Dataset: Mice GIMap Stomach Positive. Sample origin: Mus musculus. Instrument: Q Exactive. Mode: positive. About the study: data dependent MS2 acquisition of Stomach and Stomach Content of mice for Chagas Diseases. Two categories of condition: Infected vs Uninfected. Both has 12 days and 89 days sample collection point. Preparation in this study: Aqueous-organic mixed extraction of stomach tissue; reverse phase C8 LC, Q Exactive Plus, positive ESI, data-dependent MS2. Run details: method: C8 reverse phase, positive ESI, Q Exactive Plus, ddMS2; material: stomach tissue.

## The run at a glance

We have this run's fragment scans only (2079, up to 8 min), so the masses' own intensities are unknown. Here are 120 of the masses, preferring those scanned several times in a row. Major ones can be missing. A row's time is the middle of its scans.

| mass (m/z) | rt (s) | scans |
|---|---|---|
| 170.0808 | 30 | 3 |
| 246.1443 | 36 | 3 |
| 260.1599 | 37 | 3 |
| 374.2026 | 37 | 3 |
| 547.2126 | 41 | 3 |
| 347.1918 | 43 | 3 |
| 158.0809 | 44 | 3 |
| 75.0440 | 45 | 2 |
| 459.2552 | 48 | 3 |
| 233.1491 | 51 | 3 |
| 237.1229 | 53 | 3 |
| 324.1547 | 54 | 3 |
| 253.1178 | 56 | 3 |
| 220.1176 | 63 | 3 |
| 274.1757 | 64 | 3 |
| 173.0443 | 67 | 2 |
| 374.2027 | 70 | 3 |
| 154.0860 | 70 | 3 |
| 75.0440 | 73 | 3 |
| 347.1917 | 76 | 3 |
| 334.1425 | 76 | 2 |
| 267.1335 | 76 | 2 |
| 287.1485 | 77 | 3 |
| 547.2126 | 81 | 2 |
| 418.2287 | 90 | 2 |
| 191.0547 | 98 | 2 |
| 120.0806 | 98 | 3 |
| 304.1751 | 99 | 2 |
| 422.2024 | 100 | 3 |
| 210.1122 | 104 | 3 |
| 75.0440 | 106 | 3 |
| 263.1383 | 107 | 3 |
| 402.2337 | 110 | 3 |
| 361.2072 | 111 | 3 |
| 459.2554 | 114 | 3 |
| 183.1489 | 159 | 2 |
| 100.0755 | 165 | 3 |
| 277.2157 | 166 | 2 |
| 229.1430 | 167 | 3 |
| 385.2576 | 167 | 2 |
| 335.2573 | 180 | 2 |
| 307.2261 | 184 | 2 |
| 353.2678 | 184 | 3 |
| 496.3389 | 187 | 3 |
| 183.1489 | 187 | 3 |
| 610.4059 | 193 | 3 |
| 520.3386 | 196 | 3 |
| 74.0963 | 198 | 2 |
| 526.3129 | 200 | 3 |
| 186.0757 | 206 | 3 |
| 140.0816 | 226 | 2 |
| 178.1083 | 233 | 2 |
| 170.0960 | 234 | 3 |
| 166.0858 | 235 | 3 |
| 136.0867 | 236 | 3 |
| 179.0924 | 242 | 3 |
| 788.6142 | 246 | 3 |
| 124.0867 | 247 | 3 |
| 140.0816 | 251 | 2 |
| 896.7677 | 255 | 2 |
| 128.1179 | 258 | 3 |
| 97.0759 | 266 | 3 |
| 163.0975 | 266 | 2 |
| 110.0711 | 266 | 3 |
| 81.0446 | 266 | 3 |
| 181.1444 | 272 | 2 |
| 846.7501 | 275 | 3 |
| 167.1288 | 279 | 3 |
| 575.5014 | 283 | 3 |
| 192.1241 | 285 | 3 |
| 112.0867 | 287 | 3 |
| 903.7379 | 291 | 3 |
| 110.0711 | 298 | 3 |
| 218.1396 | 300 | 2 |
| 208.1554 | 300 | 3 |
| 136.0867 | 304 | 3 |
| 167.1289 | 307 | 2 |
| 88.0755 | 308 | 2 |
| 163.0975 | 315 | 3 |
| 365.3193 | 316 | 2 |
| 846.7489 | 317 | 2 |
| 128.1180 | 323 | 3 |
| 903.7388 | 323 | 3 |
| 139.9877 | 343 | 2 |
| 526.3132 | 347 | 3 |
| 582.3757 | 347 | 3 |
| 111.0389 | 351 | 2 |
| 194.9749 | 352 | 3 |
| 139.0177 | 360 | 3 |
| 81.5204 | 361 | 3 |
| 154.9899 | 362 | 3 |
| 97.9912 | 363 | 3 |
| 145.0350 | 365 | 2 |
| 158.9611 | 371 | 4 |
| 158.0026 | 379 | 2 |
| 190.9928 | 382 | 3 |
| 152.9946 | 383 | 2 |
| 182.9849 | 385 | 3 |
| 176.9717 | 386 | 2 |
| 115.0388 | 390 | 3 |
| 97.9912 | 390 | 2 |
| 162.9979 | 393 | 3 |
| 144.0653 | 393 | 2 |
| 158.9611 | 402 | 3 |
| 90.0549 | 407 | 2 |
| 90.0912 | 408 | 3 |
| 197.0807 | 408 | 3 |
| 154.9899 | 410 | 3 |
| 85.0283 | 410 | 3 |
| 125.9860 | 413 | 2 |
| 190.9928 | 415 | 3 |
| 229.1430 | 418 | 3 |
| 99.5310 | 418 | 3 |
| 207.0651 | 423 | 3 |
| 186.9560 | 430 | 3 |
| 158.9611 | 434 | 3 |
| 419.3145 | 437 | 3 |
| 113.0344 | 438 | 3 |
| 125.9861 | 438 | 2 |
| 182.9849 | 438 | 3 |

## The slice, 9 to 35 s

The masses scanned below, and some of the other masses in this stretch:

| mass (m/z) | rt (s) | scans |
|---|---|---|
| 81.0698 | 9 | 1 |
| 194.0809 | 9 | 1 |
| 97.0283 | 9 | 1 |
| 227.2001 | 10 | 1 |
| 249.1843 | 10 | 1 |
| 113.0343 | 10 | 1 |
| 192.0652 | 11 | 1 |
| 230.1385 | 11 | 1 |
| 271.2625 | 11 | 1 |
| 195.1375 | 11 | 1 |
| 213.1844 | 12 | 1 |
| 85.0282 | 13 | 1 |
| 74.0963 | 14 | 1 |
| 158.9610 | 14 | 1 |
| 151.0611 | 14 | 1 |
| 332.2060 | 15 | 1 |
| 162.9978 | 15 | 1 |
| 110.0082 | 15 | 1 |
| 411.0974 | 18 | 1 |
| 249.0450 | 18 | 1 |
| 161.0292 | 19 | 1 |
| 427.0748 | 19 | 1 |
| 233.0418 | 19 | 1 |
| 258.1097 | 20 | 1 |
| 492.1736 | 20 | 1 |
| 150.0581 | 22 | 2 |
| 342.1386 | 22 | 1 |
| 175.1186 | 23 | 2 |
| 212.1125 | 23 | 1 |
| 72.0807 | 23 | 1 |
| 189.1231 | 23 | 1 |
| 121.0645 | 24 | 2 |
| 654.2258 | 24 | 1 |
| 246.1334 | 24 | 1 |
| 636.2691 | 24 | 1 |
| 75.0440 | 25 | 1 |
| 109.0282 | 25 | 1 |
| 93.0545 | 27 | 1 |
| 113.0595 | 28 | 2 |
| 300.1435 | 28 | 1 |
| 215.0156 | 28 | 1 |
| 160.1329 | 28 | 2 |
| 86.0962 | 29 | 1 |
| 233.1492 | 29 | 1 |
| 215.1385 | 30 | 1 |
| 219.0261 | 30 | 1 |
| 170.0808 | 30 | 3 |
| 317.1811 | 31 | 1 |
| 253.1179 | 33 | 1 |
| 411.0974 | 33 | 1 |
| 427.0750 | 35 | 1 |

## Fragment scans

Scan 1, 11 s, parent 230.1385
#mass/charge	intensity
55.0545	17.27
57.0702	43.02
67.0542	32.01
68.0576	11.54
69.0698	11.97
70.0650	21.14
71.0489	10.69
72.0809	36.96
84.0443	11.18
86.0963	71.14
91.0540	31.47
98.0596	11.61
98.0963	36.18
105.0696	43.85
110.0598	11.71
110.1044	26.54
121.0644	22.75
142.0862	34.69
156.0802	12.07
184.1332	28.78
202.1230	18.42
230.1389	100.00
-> Composition C11H20NO4+; not identified further.
Peaks: 55.0545 C4H7+ | 57.0702 C4H9+ | 67.0542 C5H7+ | 69.0698 C5H9+ | 70.0650 C4H8N+ | 71.0489 C4H7O+ | 72.0809 C4H10N+ | 84.0443 C4H6NO+ | 86.0963 C5H12N+ | 91.0540 C7H7+ | 98.0596 C5H8NO+ | 98.0963 C6H12N+ | 105.0696 C8H9+ | 110.0598 C6H8NO+ | 121.0644 C8H9O+ | 142.0862 C7H12NO2+ | 184.1332 C10H18NO2+ | 230.1389 C11H20NO4+ (precursor)

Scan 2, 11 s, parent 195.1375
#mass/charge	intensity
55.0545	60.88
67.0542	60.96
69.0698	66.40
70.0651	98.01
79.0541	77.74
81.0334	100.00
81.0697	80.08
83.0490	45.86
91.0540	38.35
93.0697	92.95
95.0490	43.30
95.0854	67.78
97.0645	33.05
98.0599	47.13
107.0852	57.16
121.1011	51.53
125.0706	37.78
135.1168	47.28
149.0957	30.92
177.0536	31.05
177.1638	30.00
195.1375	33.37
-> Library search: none. Formula: undetermined. Mass differences fit C2H6O to 149.0957, C2H4O2 to 135.1168. Low-mass fragments fit 149.0957 C10H13O+, 135.1168 C10H15+, 125.0706 C6H9N2O+, 121.1011 C9H13+, 107.0852 C8H11+, 97.0645 C6H9O+, 95.0854 C7H11+, 95.0490 C6H7O+, 93.0697 C7H9+, 91.0540 C7H7+, 83.0490 C5H7O+, 81.0697 C6H9+, 81.0334 C5H5O+, 79.0541 C6H7+, 69.0698 C5H9+, 67.0542 C5H7+, 55.0545 C4H7+.

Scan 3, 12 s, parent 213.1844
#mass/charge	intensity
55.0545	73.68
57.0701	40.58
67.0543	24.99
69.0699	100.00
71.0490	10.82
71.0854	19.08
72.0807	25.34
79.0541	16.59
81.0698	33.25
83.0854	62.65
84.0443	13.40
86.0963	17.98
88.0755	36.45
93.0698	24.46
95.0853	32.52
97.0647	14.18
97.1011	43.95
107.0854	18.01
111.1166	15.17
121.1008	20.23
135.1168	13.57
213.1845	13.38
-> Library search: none. Formula: undetermined. Low-mass fragments fit 111.1166 C8H15+, 97.1011 C7H13+, 97.0647 C6H9O+, 95.0853 C7H11+, 83.0854 C6H11+, 81.0698 C6H9+, 71.0854 C5H11+, 71.0490 C4H7O+, 69.0699 C5H9+, 67.0543 C5H7+, 57.0701 C4H9+, 55.0545 C4H7+.

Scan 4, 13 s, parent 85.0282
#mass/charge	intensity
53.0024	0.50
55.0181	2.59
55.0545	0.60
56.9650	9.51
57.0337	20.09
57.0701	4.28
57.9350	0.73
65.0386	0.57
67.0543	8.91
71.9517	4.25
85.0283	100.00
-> Composition C4H5O2+; not identified further. Possibly formed in the source.

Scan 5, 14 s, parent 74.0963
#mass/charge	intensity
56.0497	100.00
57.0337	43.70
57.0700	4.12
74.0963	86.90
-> Ion formula probably C4H12N+.

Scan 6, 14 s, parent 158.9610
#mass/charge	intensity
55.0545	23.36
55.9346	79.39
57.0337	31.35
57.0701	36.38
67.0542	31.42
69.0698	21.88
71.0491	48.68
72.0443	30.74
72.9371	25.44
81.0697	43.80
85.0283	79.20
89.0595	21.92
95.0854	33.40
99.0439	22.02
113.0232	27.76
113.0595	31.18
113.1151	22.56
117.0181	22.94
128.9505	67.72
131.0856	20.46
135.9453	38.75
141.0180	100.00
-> Reads as iron adduct ion (FeC3H5NO3+). A better scan would help confirm this.

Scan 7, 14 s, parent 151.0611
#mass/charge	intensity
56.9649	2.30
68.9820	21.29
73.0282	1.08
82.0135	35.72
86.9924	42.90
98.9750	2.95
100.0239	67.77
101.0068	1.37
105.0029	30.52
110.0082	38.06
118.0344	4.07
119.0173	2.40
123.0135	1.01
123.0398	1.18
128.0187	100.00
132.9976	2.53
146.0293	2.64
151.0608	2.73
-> Composition C6H7N4O+; not identified further. A better scan would help confirm this. Much of the strong signal is not assigned to this ion.

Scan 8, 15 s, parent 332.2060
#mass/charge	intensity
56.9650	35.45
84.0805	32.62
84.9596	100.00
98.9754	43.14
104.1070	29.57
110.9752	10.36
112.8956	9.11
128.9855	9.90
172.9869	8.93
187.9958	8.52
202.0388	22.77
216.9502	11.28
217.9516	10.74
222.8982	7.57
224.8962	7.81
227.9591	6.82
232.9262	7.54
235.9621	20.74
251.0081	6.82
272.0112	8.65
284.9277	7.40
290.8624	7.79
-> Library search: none. Formula: undetermined. Low-mass fragments fit 104.1070 C5H14NO+, 84.0805 C5H10N+.

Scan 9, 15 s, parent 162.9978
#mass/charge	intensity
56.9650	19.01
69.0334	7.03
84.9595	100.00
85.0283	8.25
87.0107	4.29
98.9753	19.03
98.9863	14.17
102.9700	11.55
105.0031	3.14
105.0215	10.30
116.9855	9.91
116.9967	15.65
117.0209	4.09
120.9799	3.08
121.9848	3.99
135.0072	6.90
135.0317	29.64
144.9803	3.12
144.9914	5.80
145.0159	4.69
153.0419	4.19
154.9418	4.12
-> Likely inorganic or metal-containing ion. A better scan would help confirm this.

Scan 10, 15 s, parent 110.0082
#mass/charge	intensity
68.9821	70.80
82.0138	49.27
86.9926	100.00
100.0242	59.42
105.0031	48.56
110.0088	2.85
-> Reads as magnesium adduct ion (MgC3H4NO2+).

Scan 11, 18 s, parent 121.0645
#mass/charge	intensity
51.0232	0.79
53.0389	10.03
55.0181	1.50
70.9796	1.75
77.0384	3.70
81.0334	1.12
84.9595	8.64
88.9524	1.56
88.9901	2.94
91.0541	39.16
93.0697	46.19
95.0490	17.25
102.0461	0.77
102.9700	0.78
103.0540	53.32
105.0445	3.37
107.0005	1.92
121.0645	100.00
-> Composition C8H9O+; not identified further.
Peaks: 53.0389 C4H5+ | 77.0384 C6H5+ | 91.0541 C7H7+ | 93.0697 C7H9+ | 95.0490 C6H7O+ | 103.0540 C8H7+ | 121.0645 C8H9O+ (precursor)

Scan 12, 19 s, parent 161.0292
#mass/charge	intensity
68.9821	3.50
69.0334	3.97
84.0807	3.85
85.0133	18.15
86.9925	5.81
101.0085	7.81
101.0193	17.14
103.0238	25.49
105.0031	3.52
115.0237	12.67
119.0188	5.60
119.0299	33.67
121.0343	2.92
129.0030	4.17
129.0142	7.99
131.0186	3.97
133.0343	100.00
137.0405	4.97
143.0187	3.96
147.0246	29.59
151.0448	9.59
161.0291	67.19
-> Reads as magnesium adduct ion (MgC4H9O5+).

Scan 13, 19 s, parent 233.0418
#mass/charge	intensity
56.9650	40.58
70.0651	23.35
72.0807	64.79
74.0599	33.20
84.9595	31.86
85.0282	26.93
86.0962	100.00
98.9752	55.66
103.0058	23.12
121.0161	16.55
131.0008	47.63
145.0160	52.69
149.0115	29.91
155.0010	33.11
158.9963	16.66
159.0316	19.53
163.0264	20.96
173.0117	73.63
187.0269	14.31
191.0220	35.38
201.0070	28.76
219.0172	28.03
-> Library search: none. Formula: undetermined. Low-mass fragments fit 85.0282 C4H5O2+, 74.0599 C3H8NO+, 72.0807 C4H10N+, 70.0651 C4H8N+.

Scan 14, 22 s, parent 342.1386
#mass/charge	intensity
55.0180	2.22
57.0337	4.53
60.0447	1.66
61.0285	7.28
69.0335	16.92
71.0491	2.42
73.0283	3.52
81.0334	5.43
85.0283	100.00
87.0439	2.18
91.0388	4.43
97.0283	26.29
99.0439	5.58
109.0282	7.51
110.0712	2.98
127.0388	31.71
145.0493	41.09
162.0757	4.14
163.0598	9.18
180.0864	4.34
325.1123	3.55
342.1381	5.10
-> C12H24NO10+; most likely C12H20O10 as [M+NH4]+. No structure assigned.
Structure candidates for C12H20O10 [M+NH4]+, most likely first: bis-fructose 2',1:2,1'-dianhydride, OCC1OC2(COC3(CO2)OC(CO)C(O)C3O)C(O)C1O (0.11) | OCC1OC(O)C(O)C(O)C1OC1OC2COC(C2O)C1O (0.10) | OCC1OC2OCC3(OCC(O)C(O)C3O)OC2C(O)C1O (0.10) | OCC1OC2OC3C(OC(CO)C(O)C3O)OC2C(O)C1O (0.10) | OCC1OC2OCC3(OC(CO)C(O)C3O)OC2C(O)C1O (0.09) | something else (0.50)
Peaks: 57.0337 C3H5O+ | 61.0285 C2H5O2+ | 69.0335 C4H5O+ | 81.0334 C5H5O+ | 85.0283 C4H5O2+ | 91.0388 C3H7O3+ | 97.0283 C5H5O2+ | 99.0439 C5H7O2+ | 109.0282 C6H5O2+ | 127.0388 C6H7O3+ | 145.0493 C6H9O4+ | 162.0757 C6H12NO4+ | 163.0598 C6H11O5+ | 180.0864 C6H14NO5+ | 342.1381 C12H24NO10+ (precursor)

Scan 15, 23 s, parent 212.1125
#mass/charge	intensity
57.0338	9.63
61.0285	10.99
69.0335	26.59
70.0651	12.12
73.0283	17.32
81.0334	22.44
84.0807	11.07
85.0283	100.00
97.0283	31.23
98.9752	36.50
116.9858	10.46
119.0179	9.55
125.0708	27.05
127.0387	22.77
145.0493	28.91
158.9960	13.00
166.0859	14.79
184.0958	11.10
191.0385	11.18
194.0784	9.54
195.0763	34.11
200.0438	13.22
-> [M+NH4]+ of C7H14O6; a weak lead is Methyl beta-galactoside, COC1OC(CO)C(O)C(O)C1O or something close to it.
Peaks: 57.0338 C3H5O+ | 61.0285 C2H5O2+ | 69.0335 C4H5O+ | 73.0283 C3H5O2+ | 81.0334 C5H5O+ | 85.0283 C4H5O2+ | 97.0283 C5H5O2+ | 127.0387 C6H7O3+ | 145.0493 C6H9O4+

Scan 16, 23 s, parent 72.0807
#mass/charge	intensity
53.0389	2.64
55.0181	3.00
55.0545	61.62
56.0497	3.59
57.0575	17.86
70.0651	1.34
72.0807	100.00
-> Composition C4H10N+; not identified further.
Peaks: 55.0545 C4H7+ | 56.0497 C3H6N+ | 72.0807 C4H10N+ (precursor)

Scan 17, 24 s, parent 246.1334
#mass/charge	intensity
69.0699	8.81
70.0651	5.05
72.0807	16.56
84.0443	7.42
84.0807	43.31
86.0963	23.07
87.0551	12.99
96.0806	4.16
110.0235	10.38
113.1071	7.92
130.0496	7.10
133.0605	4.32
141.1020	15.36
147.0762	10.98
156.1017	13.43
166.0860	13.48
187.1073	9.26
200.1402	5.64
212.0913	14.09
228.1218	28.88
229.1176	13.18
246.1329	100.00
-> Composition C11H20NO5+; not identified further. A better scan would help confirm this.
Peaks: 69.0699 C5H9+ | 70.0651 C4H8N+ | 72.0807 C4H10N+ | 84.0443 C4H6NO+ | 84.0807 C5H10N+ | 86.0963 C5H12N+ | 96.0806 C6H10N+ | 110.0235 C5H4NO2+ | 130.0496 C5H8NO3+ | 156.1017 C8H14NO2+ | 166.0860 C9H12NO2+ | 212.0913 C10H14NO4+ | 228.1218 C11H18NO4+ | 246.1329 C11H20NO5+ (precursor)

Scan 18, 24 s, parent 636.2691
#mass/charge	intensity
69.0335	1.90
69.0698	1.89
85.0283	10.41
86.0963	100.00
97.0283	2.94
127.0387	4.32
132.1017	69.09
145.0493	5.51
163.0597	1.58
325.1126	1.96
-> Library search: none. Candidate ion formulas, none certain: C24H46NO18+ 0.68; C28H48NO11P2+ 0.25. Assuming C24H46NO18+: assigned ions: 145.0493 C6H9O4+, 132.1017 C6H14NO2+, 127.0387 C6H7O3+, 86.0963 C5H12N+, 85.0283 C4H5O2+.

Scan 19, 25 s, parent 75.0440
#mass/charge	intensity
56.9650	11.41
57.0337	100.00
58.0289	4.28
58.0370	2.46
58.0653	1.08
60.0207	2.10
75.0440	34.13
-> C3H7O2+; most likely C3H6O2 as [M+H]+. No structure assigned.
Structure candidates, most likely first: propionate, CCC(=O)O as [M+H]+ (0.21) | Reuterin, O=CCCO as [M+H]+ (0.13) | Hydroxyacetone, CC(=O)CO as [M+H]+ (0.11) | Glycerol, OCC(O)CO as [M+H-H2O]+ (0.05) | something else (0.50)
Peaks: 57.0337 C3H5O+ | 75.0440 C3H7O2+ (precursor)

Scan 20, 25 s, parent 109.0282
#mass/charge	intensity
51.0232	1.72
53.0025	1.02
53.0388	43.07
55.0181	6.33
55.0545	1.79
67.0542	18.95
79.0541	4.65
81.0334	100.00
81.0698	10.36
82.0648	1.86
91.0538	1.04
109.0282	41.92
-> Composition C6H5O2+; not identified further.
Peaks: 53.0388 C4H5+ | 55.0181 C3H3O+ | 81.0334 C5H5O+ | 109.0282 C6H5O2+ (precursor)

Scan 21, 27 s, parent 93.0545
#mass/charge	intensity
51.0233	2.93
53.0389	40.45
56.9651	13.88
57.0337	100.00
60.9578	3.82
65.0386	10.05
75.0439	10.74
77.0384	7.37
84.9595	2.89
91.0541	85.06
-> C3H9O3+; most likely C3H8O3 as [M+H]+. No structure assigned.

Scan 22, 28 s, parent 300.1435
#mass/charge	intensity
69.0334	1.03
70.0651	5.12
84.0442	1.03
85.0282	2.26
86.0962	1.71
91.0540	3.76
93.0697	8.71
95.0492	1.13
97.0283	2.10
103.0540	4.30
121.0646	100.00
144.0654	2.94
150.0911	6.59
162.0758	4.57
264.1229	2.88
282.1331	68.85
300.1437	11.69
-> C14H22NO6+; most likely C14H21NO6 as [M+H]+. No structure assigned.
Structure candidates for C14H21NO6 [M+H]+, most likely first: Oc1ccc(CCNCC2(O)OCC(O)C(O)C2O)cc1 (in silico) (0.06) | OCC1OC(O)(CNCCc2ccc(O)cc2)C(O)C1O (in silico) (0.05) | something else (0.89)
Peaks: 70.0651 C4H8N+ | 93.0697 C7H9+ | 103.0540 C8H7+ | 121.0646 C8H9O+ | 150.0911 C9H12NO+ | 162.0758 C6H12NO4+ | 282.1331 C14H20NO5+ | 300.1437 C14H22NO6+ (precursor)

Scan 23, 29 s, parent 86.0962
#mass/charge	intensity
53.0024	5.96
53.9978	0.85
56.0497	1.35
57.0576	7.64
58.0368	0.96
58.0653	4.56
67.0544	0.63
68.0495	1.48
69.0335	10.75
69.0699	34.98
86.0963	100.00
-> C5H12N+; most likely C5H11N as [M+H]+. No structure assigned.
Structure candidates for C5H11N [M+H]+, most likely first: pentan-2-imine, CCCC(C)=N (0.15) | Piperidine, C1CCNCC1 (0.10) | something else (0.75)
Peaks: 58.0653 C3H8N+ | 69.0699 C5H9+ | 86.0963 C5H12N+ (precursor)

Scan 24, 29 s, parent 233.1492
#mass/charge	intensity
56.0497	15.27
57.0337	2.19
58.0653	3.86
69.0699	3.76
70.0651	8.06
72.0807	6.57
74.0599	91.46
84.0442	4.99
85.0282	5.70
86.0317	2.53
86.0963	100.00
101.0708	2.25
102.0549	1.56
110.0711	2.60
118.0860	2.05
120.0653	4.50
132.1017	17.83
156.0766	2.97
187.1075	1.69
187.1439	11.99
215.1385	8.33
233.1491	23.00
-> C10H21N2O4+; most likely C10H20N2O4 as [M+H]+. No structure assigned.
Peaks: 56.0497 C3H6N+ | 70.0651 C4H8N+ | 72.0807 C4H10N+ | 74.0599 C3H8NO+ | 84.0442 C4H6NO+ | 85.0282 C4H5O2+ | 86.0963 C5H12N+ | 120.0653 C4H10NO3+ | 132.1017 C6H14NO2+ | 187.1439 C9H19N2O2+ | 215.1385 C10H19N2O3+ | 233.1491 C10H21N2O4+ (precursor)

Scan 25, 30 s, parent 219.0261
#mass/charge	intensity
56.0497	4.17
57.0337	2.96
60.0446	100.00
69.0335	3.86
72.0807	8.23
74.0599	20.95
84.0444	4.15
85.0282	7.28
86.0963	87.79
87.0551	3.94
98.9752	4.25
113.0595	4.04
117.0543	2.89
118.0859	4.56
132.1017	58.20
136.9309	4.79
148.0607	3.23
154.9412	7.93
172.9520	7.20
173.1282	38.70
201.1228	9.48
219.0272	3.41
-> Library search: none. Formula: undetermined. Low-mass fragments fit 85.0282 C4H5O2+, 74.0599 C3H8NO+, 60.0446 C2H6NO+.

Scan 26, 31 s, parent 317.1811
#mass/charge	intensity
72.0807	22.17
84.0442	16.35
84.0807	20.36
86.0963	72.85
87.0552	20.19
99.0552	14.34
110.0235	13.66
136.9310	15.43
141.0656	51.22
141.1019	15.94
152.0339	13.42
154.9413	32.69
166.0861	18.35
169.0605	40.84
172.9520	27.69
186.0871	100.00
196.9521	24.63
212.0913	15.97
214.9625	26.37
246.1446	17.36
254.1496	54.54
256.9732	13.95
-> C13H25N4O5+; most likely C13H24N4O5 as [M+H]+. No structure assigned.
Structure candidates for C13H24N4O5 [M+H]+, most likely first: Ala-Asn-Leu, CC(C)CC(NC(=O)C(CC(N)=O)NC(=O)C(C)N)C(=O)O (0.14) | Ala-Asn-Ile, CCC(C)C(NC(=O)C(CC(N)=O)NC(=O)C(C)N)C(=O)O (0.07) | something else (0.79)
Peaks: 72.0807 C4H10N+ | 84.0442 C4H6NO+ | 84.0807 C5H10N+ | 86.0963 C5H12N+ | 87.0552 C3H7N2O+ | 99.0552 C4H7N2O+ | 110.0235 C5H4NO2+ | 141.0656 C6H9N2O2+ | 141.1019 C7H13N2O+ | 152.0339 C7H6NO3+ | 166.0861 C9H12NO2+ | 169.0605 C7H9N2O3+ | 186.0871 C7H12N3O3+ | 212.0913 C10H14NO4+ | 246.1446 C10H20N3O4+ | 254.1496 C12H20N3O3+

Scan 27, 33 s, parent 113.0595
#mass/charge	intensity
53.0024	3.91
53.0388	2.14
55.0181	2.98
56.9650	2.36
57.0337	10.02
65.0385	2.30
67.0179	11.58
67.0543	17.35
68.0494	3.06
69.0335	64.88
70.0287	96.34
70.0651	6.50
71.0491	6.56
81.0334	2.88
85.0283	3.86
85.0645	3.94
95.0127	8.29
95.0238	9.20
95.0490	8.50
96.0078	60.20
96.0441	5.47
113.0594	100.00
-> C6H9O2+; most likely C6H8O2 as [M+H]+. No structure assigned.

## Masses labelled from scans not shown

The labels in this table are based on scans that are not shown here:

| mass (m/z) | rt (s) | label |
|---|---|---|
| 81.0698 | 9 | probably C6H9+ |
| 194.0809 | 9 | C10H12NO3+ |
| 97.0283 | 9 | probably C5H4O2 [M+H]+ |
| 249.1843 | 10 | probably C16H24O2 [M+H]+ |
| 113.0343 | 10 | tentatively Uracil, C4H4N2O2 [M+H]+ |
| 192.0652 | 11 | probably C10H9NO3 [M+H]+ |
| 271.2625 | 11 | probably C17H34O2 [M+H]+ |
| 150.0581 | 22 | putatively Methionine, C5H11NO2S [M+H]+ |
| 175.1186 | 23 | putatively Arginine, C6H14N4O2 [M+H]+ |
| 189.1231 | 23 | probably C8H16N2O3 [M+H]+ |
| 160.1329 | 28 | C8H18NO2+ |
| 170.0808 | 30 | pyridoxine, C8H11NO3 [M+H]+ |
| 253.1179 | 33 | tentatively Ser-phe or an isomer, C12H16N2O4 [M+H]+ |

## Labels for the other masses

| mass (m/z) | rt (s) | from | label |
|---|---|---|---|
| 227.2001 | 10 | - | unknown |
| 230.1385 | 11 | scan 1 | C11H20NO4+ |
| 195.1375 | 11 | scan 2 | unknown |
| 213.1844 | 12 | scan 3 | unknown |
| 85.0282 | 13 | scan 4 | probably C4H5O2+ |
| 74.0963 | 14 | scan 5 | tentatively C4H12N+ |
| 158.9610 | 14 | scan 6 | probably an iron adduct ion |
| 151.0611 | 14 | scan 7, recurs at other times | probably C6H7N4O+ (the spectrum may be mixed) (perhaps background, or a peak's tail) |
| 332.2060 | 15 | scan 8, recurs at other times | unknown (perhaps background, or a peak's tail) |
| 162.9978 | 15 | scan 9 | probably an inorganic or metal-containing ion |
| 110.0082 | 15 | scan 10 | probably a magnesium adduct ion |
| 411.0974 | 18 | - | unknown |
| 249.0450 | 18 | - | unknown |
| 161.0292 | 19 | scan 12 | probably a magnesium adduct ion |
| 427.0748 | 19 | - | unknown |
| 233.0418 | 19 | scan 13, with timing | probably [M+K]+ of the molecule that gives 212.1125 (tentatively Methyl beta-galactoside or an isomer) |
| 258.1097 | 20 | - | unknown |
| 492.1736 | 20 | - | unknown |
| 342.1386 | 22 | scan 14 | probably C12H20O10 [M+NH4]+ |
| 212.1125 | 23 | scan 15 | tentatively Methyl beta-galactoside or an isomer, C7H14O6 [M+NH4]+ |
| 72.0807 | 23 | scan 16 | C4H10N+ |
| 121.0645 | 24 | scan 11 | C8H9O+ |
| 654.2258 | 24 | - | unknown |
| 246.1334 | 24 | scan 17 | probably C11H20NO5+ |
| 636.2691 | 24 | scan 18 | unknown |
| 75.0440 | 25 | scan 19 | probably C3H6O2 [M+H]+ |
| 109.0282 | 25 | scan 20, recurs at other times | C6H5O2+ (perhaps background, or a peak's tail) |
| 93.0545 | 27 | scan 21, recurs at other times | probably C3H8O3 [M+H]+ (perhaps background, or a peak's tail) |
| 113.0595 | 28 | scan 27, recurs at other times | probably C6H8O2 [M+H]+ (perhaps background, or a peak's tail) |
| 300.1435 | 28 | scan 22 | probably C14H21NO6 [M+H]+ |
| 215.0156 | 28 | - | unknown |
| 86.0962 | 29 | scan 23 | probably C5H11N [M+H]+ |
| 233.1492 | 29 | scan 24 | probably C10H20N2O4 [M+H]+ |
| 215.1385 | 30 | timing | probably [M+H-H2O]+ of the molecule that gives 233.1492 (C10H20N2O4) |
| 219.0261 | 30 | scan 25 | unknown |
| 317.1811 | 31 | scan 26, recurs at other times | probably C13H24N4O5 [M+H]+ (perhaps background, or a peak's tail) |
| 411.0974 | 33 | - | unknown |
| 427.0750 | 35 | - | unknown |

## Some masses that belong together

- At 23 s, 2 masses probably come from one molecule, tentatively Methyl beta-galactoside or an isomer (C7H14O6): 212.1125 [M+NH4]+ and 233.0418 [M+K]+.
- At 29 s, 2 masses probably come from one molecule, C10H20N2O4: 233.1492 [M+H]+ and 215.1385 [M+H-H2O]+.